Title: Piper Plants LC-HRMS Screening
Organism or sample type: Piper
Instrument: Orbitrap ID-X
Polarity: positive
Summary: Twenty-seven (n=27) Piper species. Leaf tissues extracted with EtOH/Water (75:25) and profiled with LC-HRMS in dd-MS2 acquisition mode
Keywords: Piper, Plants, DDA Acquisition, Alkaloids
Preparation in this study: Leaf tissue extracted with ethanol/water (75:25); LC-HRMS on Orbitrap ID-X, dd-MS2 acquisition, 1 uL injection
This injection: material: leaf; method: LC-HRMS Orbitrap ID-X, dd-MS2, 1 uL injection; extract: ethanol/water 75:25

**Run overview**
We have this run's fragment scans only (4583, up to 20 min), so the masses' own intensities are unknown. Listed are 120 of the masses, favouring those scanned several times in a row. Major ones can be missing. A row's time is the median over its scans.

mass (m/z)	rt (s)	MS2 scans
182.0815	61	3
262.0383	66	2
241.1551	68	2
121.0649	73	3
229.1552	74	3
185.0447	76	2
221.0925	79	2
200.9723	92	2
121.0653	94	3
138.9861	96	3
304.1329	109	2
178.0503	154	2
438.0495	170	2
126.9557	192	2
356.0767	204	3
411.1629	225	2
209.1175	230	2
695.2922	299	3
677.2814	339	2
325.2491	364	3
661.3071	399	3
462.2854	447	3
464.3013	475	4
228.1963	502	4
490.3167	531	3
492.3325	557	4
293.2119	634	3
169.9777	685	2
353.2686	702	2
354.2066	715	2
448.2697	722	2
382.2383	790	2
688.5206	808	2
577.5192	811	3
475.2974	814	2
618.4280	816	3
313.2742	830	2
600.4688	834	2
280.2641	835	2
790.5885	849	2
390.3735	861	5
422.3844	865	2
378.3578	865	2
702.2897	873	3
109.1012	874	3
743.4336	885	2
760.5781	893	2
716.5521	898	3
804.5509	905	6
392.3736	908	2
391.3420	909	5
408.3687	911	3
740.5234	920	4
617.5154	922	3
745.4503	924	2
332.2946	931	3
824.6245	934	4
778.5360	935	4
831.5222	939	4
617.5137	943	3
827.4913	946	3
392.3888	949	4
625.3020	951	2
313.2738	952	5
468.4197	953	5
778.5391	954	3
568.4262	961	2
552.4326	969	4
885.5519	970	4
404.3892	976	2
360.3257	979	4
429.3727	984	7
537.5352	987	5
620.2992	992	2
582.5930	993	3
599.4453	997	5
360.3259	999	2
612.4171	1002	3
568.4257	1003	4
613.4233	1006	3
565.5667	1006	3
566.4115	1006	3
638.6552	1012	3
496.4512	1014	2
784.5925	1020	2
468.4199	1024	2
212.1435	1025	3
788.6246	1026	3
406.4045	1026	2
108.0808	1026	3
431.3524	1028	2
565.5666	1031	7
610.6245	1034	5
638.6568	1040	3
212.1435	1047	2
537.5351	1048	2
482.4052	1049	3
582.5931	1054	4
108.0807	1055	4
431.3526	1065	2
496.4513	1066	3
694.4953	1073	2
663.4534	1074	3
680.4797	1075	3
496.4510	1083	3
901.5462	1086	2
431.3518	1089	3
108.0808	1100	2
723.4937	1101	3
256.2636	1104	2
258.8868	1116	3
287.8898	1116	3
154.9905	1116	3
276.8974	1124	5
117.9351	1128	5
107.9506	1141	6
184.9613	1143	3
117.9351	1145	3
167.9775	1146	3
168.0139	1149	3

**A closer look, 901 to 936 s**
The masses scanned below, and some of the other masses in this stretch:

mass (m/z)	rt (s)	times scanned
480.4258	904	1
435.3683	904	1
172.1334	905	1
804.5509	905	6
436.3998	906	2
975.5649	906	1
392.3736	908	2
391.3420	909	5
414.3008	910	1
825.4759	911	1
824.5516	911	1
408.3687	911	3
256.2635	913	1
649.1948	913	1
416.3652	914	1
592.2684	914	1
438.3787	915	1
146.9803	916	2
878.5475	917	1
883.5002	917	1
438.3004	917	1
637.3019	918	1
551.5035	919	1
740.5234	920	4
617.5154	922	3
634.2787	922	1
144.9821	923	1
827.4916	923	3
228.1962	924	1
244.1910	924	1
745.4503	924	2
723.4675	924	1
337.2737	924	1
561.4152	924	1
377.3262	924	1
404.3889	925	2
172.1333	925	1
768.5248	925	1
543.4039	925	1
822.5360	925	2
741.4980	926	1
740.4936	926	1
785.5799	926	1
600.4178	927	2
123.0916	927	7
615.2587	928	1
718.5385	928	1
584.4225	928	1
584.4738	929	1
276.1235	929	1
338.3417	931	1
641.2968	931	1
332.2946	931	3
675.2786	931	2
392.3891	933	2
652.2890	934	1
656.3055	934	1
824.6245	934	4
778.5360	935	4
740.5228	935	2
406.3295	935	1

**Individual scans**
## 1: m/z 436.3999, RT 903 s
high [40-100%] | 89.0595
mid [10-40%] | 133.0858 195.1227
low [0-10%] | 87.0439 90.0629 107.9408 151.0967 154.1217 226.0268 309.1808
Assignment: Ion C24H54NO5+, likely [M+NH4]+ of C24H50O5; structure open. Class: Organooxygen compounds.
Possible structures for C24H50O5 [M+NH4]+ (probability):
  2-[2-[2-(2-hexadecoxyethoxy)ethoxy]ethoxy]ethanol, CCCCCCCCCCCCCCCCOCCOCCOCCOCCO: 0.51
  other: 0.49
Fragment ions:
  87.0439 C4H7O2+
  151.0967 C6H15O4+
  154.1217 C9H16NO+
  195.1227 C8H19O5+

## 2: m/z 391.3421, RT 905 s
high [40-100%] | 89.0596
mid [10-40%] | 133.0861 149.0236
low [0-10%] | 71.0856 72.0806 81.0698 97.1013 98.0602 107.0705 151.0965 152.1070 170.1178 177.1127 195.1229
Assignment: Ion C22H47O5+, likely [M+H]+ of C22H46O5; structure open. Class: Organooxygen compounds.
Possible structures for C22H46O5 [M+H]+ (probability):
  2-[2-[2-(2-tetradecoxyethoxy)ethoxy]ethoxy]ethanol, CCCCCCCCCCCCCCOCCOCCOCCOCCO: 0.48
  CCCCCCCCCCC(C)CCOCCOCCOCCOCCO (in silico): 0.03
  other: 0.49
Fragment ions:
  151.0965 C6H15O4+
  195.1229 C8H19O5+

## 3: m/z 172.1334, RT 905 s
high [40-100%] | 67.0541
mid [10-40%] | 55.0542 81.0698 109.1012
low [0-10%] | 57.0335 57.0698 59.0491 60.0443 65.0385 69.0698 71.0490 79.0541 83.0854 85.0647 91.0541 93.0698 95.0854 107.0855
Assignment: The ion is C9H18NO2+.
Fragment ions:
  55.0542 C4H7+
  59.0491 C3H7O+
  67.0541 C5H7+
  81.0698 C6H9+ (loss of C3H9NO2)
  95.0854 C7H11+ (loss of C2H7NO2)
  109.1012 C8H13+ (loss of CH5NO2)

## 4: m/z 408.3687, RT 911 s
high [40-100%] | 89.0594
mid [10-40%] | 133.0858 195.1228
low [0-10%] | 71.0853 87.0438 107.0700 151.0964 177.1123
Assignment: Comes out with scan 2, and together they fit one molecule, C22H46O5, as [M+H]+ there and [M+NH4]+ here. [M+NH4]+ of C22H46O5; a weak lead is 2-[2-[2-(2-tetradecoxyethoxy)ethoxy]ethoxy]ethanol, CCCCCCCCCCCCCCOCCOCCOCCOCCO or something close to it. Class: Organooxygen compounds.
Fragment ions:
  151.0964 C6H15O4+
  195.1228 C8H19O5+

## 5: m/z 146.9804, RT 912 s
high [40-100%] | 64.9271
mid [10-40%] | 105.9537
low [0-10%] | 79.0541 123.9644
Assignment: Reads as inorganic or metal-containing ion. This scan alone may not settle the call.

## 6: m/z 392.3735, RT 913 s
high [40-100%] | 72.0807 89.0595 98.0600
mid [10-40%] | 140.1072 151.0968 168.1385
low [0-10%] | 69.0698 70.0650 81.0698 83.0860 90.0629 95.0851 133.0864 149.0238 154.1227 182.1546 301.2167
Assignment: The ion is C22H50NO4+. This scan alone may not settle the call.
Fragment ions:
  69.0698 C5H9+
  81.0698 C6H9+
  83.0860 C6H11+
  95.0851 C7H11+
  151.0968 C6H15O4+
  154.1227 C9H16NO+
  168.1385 C10H18NO+
  182.1546 C11H20NO+

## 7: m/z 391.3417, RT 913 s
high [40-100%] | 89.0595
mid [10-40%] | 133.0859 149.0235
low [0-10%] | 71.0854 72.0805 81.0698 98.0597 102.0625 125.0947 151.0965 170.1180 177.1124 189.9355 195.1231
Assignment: Appears at about the same time as scan 4, and the two masses fit one molecule, C22H46O5, as [M+NH4]+ there and [M+H]+ here. The ion is then C22H47O5+.
Possible structures for C22H46O5 [M+H]+ (probability):
  2-[2-[2-(2-tetradecoxyethoxy)ethoxy]ethoxy]ethanol, CCCCCCCCCCCCCCOCCOCCOCCOCCO: 0.48
  CCCCCCCCCCC(C)CCOCCOCCOCCOCCO (in silico): 0.03
  other: 0.49
Fragment ions:
  195.1231 C8H19O5+

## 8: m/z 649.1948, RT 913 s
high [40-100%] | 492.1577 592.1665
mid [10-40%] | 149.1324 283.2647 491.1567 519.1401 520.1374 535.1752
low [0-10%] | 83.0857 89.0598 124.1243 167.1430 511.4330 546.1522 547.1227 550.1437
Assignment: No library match. Formula: undetermined. By mass alone: 167.1430 C11H19O+, 149.1324 C11H17+, 89.0598 C4H9O2+, 83.0857 C6H11+.

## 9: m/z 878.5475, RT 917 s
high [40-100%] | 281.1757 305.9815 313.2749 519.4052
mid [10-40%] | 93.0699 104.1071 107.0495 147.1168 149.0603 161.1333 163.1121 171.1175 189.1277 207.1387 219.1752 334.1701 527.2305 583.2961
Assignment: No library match. Formula: undetermined. By mass alone: 163.1121 C11H15O+, 147.1168 C11H15+, 107.0495 C7H7O+, 104.1071 C5H14NO+, 93.0699 C7H9+. Commonly read as 104.1071 (choline), though other structures fit.

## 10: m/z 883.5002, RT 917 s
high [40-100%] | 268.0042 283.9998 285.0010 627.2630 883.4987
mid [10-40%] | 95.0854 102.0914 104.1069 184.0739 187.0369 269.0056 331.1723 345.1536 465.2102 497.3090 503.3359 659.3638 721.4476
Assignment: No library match. Formula: undetermined. Mass differences fit C6H10O5 to 721.4476. By mass alone: 104.1069 C5H14NO+, 102.0914 C5H12NO+, 95.0854 C7H11+. Commonly read as 104.1069 (choline), though other structures fit.

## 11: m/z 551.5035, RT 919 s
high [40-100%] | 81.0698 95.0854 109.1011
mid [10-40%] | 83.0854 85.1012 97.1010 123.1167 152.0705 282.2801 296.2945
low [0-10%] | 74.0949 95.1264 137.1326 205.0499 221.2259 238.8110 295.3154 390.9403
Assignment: The ion is C35H67O4+. Class: Glycerolipids.
Fragment ions:
  81.0698 C6H9+
  83.0854 C6H11+
  85.1012 C6H13+
  95.0854 C7H11+
  97.1010 C7H13+
  109.1011 C8H13+
  123.1167 C9H15+
  137.1326 C10H17+
  221.2259 C16H29+

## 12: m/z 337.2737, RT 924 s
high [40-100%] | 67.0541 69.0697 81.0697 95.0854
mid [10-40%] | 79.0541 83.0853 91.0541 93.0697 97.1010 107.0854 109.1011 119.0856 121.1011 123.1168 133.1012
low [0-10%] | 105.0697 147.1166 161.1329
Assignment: The ion is C21H37O3+.
Fragment ions:
  67.0541 C5H7+
  69.0697 C5H9+
  79.0541 C6H7+
  81.0697 C6H9+
  83.0853 C6H11+
  91.0541 C7H7+
  93.0697 C7H9+
  95.0854 C7H11+
  97.1010 C7H13+
  105.0697 C8H9+
  107.0854 C8H11+
  109.1011 C8H13+
  119.0856 C9H11+
  121.1011 C9H13+
  123.1168 C9H15+
  133.1012 C10H13+
  147.1166 C11H15+
  161.1329 C12H17+

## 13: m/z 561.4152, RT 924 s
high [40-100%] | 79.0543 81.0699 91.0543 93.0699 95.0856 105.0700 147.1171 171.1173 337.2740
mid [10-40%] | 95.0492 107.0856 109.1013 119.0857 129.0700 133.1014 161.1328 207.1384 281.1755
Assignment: Best ion formula, uncertain: C34H57O6+.
Fragment ions:
  79.0543 C6H7+
  81.0699 C6H9+
  91.0543 C7H7+
  93.0699 C7H9+
  95.0492 C6H7O+
  95.0856 C7H11+
  105.0700 C8H9+
  107.0856 C8H11+
  109.1013 C8H13+
  119.0857 C9H11+
  129.0700 C10H9+
  133.1014 C10H13+
  147.1171 C11H15+
  161.1328 C12H17+
  171.1173 C13H15+
  207.1384 C13H19O2+
  281.1755 C16H25O4+
  337.2740 C21H37O3+

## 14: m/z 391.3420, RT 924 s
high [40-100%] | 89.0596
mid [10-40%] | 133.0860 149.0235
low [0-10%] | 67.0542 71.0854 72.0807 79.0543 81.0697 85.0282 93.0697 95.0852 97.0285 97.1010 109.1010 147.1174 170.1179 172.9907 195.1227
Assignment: This mass peaks at the same time as that of scan 4, and the two masses fit one molecule, C22H46O5, as [M+NH4]+ there and [M+H]+ here. So this ion is probably C22H47O5+.
Possible structures for C22H46O5 [M+H]+ (probability):
  2-[2-[2-(2-tetradecoxyethoxy)ethoxy]ethoxy]ethanol, CCCCCCCCCCCCCCOCCOCCOCCOCCO: 0.48
  CCCCCCCCCCC(C)CCOCCOCCOCCOCCO (in silico): 0.03
  other: 0.49
Fragment ions:
  67.0542 C5H7+
  71.0854 C5H11+
  79.0543 C6H7+
  81.0697 C6H9+
  93.0697 C7H9+
  95.0852 C7H11+
  97.0285 C5H5O2+
  97.1010 C7H13+
  109.1010 C8H13+
  147.1174 C11H15+
  195.1227 C8H19O5+

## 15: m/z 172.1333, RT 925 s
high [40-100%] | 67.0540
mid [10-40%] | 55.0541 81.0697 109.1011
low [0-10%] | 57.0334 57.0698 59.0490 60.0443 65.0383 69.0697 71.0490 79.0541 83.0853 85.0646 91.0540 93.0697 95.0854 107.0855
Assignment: The ion is C9H18NO2+.
Fragment ions:
  55.0541 C4H7+
  67.0540 C5H7+
  81.0697 C6H9+ (loss of C3H9NO2)
  83.0853 C6H11+ (loss of C3H7NO2)
  95.0854 C7H11+ (loss of C2H7NO2)
  109.1011 C8H13+ (loss of CH5NO2)

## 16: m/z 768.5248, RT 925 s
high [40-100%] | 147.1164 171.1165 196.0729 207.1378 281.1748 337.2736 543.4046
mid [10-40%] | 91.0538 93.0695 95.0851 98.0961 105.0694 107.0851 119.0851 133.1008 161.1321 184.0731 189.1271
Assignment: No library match. Formula: undetermined. By mass alone: 171.1165 C13H15+, 161.1321 C12H17+, 147.1164 C11H15+, 133.1008 C10H13+, 119.0851 C9H11+, 107.0851 C8H11+, 105.0694 C8H9+, 98.0961 C6H12N+, 95.0851 C7H11+, 93.0695 C7H9+, 91.0538 C7H7+. Commonly read as 91.0538 (benzyl or tropylium), though other structures fit.

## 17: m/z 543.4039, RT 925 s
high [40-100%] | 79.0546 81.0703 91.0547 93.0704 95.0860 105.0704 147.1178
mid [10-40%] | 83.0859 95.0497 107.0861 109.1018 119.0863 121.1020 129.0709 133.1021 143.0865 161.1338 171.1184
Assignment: The ion is C34H55O5+.
Fragment ions:
  79.0546 C6H7+
  81.0703 C6H9+
  83.0859 C6H11+
  91.0547 C7H7+
  93.0704 C7H9+
  95.0497 C6H7O+
  95.0860 C7H11+
  105.0704 C8H9+
  107.0861 C8H11+
  109.1018 C8H13+
  119.0863 C9H11+
  121.1020 C9H13+

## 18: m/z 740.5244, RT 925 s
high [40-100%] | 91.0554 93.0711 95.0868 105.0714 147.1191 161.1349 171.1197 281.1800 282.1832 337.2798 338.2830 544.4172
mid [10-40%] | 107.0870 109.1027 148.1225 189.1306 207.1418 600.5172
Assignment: The ion is C41H75NO8P+.

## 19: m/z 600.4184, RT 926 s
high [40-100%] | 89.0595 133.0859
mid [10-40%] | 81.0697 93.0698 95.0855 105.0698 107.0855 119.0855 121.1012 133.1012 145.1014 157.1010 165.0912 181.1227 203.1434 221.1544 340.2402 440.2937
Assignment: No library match. Formula: undetermined. By mass alone: 165.0912 C10H13O2+, 157.1010 C12H13+, 145.1014 C11H13+, 133.1012 C10H13+, 133.0859 C6H13O3+, 121.1012 C9H13+, 119.0855 C9H11+, 107.0855 C8H11+, 105.0698 C8H9+, 95.0855 C7H11+, 93.0698 C7H9+, 89.0595 C4H9O2+, 81.0697 C6H9+. Commonly read as 133.0859 (polyethylene glycol unit), 89.0595 (polyethylene glycol unit), though other structures fit.

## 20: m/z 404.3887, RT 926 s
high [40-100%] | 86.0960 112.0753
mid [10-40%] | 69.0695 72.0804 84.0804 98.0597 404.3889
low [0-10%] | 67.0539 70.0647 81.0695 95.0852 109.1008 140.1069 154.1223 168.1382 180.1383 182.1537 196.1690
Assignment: Ion C27H50NO+, likely [M+H]+ of C27H49NO; structure open.
Fragment ions:
  67.0539 C5H7+
  69.0695 C5H9+
  70.0647 C4H8N+
  72.0804 C4H10N+
  81.0695 C6H9+
  84.0804 C5H10N+
  86.0960 C5H12N+
  95.0852 C7H11+
  98.0597 C5H8NO+
  112.0753 C6H10NO+
  154.1223 C9H16NO+
  168.1382 C10H18NO+
  404.3889 C27H50NO+ precursor

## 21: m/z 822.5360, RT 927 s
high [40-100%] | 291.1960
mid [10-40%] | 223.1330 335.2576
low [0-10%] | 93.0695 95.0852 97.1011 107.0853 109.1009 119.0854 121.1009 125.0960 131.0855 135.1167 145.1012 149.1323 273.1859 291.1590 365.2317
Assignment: Ion C45H76NO12+, likely [M+NH4]+ of C45H72O12; structure open.
Fragment ions:
  93.0695 C7H9+
  95.0852 C7H11+
  107.0853 C8H11+
  109.1009 C8H13+
  119.0854 C9H11+
  121.1009 C9H13+
  131.0855 C10H11+
  135.1167 C10H15+
  149.1323 C11H17+
  223.1330 C13H19O3+
  291.1590 C17H23O4+
  291.1960 C18H27O3+
  335.2576 C21H35O3+
  365.2317 C21H33O5+

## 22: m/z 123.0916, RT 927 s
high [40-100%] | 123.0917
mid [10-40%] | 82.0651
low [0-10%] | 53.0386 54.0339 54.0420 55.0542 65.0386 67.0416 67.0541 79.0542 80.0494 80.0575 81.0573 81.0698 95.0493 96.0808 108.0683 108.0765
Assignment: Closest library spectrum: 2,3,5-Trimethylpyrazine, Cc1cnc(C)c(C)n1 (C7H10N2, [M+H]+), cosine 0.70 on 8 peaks; too weak to name it. Tentative formulas, best first: C7H11N2+, score 0.88. The first would be C7H10N2 as [M+H]+. Assuming C7H11N2+: assigned ions: 82.0651 C5H8N+, 81.0698 C6H9+, 80.0494 C5H6N+, 79.0542 C6H7+, 67.0541 C5H7+, 65.0386 C5H5+, 55.0542 C4H7+, 53.0386 C4H5+.

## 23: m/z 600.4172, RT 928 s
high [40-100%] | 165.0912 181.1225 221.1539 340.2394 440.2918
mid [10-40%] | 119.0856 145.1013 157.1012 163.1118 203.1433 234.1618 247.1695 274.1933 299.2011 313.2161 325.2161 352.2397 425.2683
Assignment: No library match. Tentative formulas, best first: C36H59NO4P+, score 0.12. By mass alone: 165.0912 C10H13O2+, 163.1118 C11H15O+, 157.1012 C12H13+, 145.1013 C11H13+, 119.0856 C9H11+.

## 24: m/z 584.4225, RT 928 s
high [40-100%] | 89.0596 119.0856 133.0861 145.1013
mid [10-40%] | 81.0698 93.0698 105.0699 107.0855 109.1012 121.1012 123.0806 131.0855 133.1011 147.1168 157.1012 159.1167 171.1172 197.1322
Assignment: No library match. Formula: undetermined. By mass alone: 171.1172 C13H15+, 159.1167 C12H15+, 157.1012 C12H13+, 147.1168 C11H15+, 145.1013 C11H13+, 133.1011 C10H13+, 133.0861 C6H13O3+, 131.0855 C10H11+, 123.0806 C8H11O+, 121.1012 C9H13+, 119.0856 C9H11+, 109.1012 C8H13+, 107.0855 C8H11+, 105.0699 C8H9+, 93.0698 C7H9+, 89.0596 C4H9O2+, 81.0698 C6H9+. Commonly read as 133.0861 (polyethylene glycol unit), 89.0596 (polyethylene glycol unit), though other structures fit.

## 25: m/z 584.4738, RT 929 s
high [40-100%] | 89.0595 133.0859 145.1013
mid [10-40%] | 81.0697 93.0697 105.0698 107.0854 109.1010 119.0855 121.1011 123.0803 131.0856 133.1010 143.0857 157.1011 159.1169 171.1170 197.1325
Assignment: Ion C30H66NO9+, likely [M+NH4]+ of C30H62O9; structure open. Class: Organooxygen compounds. This scan alone may not settle the call.
Possible structures for C30H62O9 [M+NH4]+ (probability):
  CCCCCCCCCCCCCCOCCOCCOCCOCCOCCOCCOCCOCCO: 0.36
  other: 0.64
Fragment ions:
  81.0697 C6H9+
  89.0595 C4H9O2+
  93.0697 C7H9+
  105.0698 C8H9+
  107.0854 C8H11+
  109.1010 C8H13+
  119.0855 C9H11+
  121.1011 C9H13+
  123.0803 C8H11O+
  131.0856 C10H11+
  133.0859 C6H13O3+
  133.1010 C10H13+
  143.0857 C11H11+
  145.1013 C11H13+
  157.1011 C12H13+
  159.1169 C12H15+
  171.1170 C13H15+
  197.1325 C15H17+

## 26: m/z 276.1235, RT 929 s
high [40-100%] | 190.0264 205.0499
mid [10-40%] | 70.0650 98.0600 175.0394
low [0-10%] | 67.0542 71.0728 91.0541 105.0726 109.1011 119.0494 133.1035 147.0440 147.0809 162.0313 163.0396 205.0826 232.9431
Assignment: Ion C15H18NO4+, likely [M+H]+ of C15H17NO4; structure open.
Possible structures for C15H17NO4 [M+H]+ (probability):
  COc1cc2c(cc1C=CC(=O)N1CCCC1)OCO2: 0.49
  COc1cc(C=CC(=O)N2CCCC2)cc2c1OCO2: 0.05
  other: 0.46
Fragment ions:
  70.0650 C4H8N+
  98.0600 C5H8NO+
  147.0440 C9H7O2+
  175.0394 C10H7O3+
  190.0264 C10H6O4+•
  205.0499 C11H9O4+ (loss of C4H9N)

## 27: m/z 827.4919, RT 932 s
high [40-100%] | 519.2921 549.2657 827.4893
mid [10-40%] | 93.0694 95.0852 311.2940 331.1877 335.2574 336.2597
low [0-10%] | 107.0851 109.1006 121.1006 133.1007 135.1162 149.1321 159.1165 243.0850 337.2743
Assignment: Comes out with scan 21, and the two masses fit one molecule, C45H72O12, as [M+NH4]+ there and [M+Na]+ here. Going by this scan only: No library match. Formula: undetermined. By mass alone: 159.1165 C12H15+, 149.1321 C11H17+, 135.1162 C10H15+, 133.1007 C10H13+, 121.1006 C9H13+, 109.1006 C8H13+, 107.0851 C8H11+, 95.0852 C7H11+, 93.0694 C7H9+.

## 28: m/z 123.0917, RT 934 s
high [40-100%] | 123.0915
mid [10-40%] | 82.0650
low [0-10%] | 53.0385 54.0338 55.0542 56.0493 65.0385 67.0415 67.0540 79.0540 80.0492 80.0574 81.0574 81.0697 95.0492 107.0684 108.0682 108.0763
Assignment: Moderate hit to 2,3,5-Trimethylpyrazine, Cc1cnc(C)c(C)n1; C7H10N2 as [M+H]+. The formula is firmer than the structure. Compound class: Diazines.
Fragment ions:
  53.0385 C4H5+ (loss of C3H6N2)
  54.0338 C3H4N+ (loss of C4H7N)
  55.0542 C4H7+ (loss of C3H4N2)
  56.0493 C3H6N+ (loss of C4H5N)
  80.0492 C5H6N+ (loss of C2H5N)
  82.0650 C5H8N+ (loss of C2H3N)
  123.0915 C7H11N2+ precursor

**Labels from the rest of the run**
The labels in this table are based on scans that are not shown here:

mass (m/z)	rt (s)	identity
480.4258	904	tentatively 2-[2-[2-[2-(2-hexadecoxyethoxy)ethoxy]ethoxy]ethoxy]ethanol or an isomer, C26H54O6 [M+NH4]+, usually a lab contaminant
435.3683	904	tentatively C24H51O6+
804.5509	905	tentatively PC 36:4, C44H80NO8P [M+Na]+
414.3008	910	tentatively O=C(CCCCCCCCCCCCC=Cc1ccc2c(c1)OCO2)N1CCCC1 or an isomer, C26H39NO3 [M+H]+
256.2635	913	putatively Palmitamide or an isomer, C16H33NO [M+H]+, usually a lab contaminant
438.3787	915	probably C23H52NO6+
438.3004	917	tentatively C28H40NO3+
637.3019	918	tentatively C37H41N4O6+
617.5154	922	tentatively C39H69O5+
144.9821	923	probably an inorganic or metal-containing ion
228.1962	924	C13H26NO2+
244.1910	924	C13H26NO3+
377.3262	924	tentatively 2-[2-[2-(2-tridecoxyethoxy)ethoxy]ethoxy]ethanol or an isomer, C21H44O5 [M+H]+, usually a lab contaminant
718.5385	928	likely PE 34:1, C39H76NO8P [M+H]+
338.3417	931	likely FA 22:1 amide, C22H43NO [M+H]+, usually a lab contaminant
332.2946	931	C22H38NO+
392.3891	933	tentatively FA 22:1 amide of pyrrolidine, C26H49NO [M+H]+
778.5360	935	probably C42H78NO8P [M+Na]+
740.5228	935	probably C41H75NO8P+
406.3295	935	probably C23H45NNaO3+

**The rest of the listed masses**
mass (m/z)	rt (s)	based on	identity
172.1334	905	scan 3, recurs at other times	C9H18NO2+ (perhaps background, or a peak's tail)
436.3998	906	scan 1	probably C24H50O5 [M+NH4]+
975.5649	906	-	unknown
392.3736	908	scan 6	probably C22H50NO4+
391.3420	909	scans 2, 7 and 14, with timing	probably [M+H]+ of the molecule that gives 408.3687 (C22H46O5), usually a lab contaminant
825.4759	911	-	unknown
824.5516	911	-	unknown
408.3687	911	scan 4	tentatively 2-[2-[2-(2-tetradecoxyethoxy)ethoxy]ethoxy]ethanol or an isomer, C22H46O5 [M+NH4]+, usually a lab contaminant
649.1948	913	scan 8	unknown
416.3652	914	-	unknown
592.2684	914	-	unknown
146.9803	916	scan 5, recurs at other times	probably an inorganic or metal-containing ion (perhaps background, or a peak's tail)
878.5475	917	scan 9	unknown
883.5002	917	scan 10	unknown
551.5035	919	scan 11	C35H67O4+
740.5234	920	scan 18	probably C41H75NO8P+
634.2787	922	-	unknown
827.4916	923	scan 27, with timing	probably [M+Na]+ of the molecule that gives 822.5360 (C45H72O12)
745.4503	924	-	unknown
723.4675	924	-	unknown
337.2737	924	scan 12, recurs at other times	C21H37O3+ (perhaps background, or a peak's tail)
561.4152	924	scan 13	tentatively C34H57O6+
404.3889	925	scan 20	probably C27H49NO [M+H]+
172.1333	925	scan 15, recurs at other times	C9H18NO2+ (perhaps background, or a peak's tail)
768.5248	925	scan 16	unknown
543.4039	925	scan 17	C34H55O5+
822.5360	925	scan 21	probably C45H72O12 [M+NH4]+
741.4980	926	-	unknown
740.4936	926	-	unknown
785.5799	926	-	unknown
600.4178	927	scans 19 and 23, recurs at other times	unknown (perhaps background, or a peak's tail)
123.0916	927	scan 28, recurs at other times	tentatively 2,3,5-Trimethylpyrazine or an isomer, C7H10N2 [M+H]+ (perhaps background, or a peak's tail)
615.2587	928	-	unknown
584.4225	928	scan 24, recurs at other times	unknown (perhaps background, or a peak's tail)
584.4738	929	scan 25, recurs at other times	probably C30H62O9 [M+NH4]+ (perhaps background, or a peak's tail)
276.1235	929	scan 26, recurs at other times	probably C15H17NO4 [M+H]+ (perhaps background, or a peak's tail)
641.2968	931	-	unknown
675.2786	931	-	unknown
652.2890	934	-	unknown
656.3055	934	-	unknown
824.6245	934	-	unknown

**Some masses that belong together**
- At 911 s, 2 masses probably come from one molecule, tentatively 2-[2-[2-(2-tetradecoxyethoxy)ethoxy]ethoxy]ethanol or an isomer (C22H46O5), usually a lab contaminant: 408.3687 [M+NH4]+ and 391.3420 [M+H]+.
- At 925 s, 2 masses probably come from one molecule, C45H72O12: 822.5360 [M+NH4]+ and 827.4916 [M+Na]+.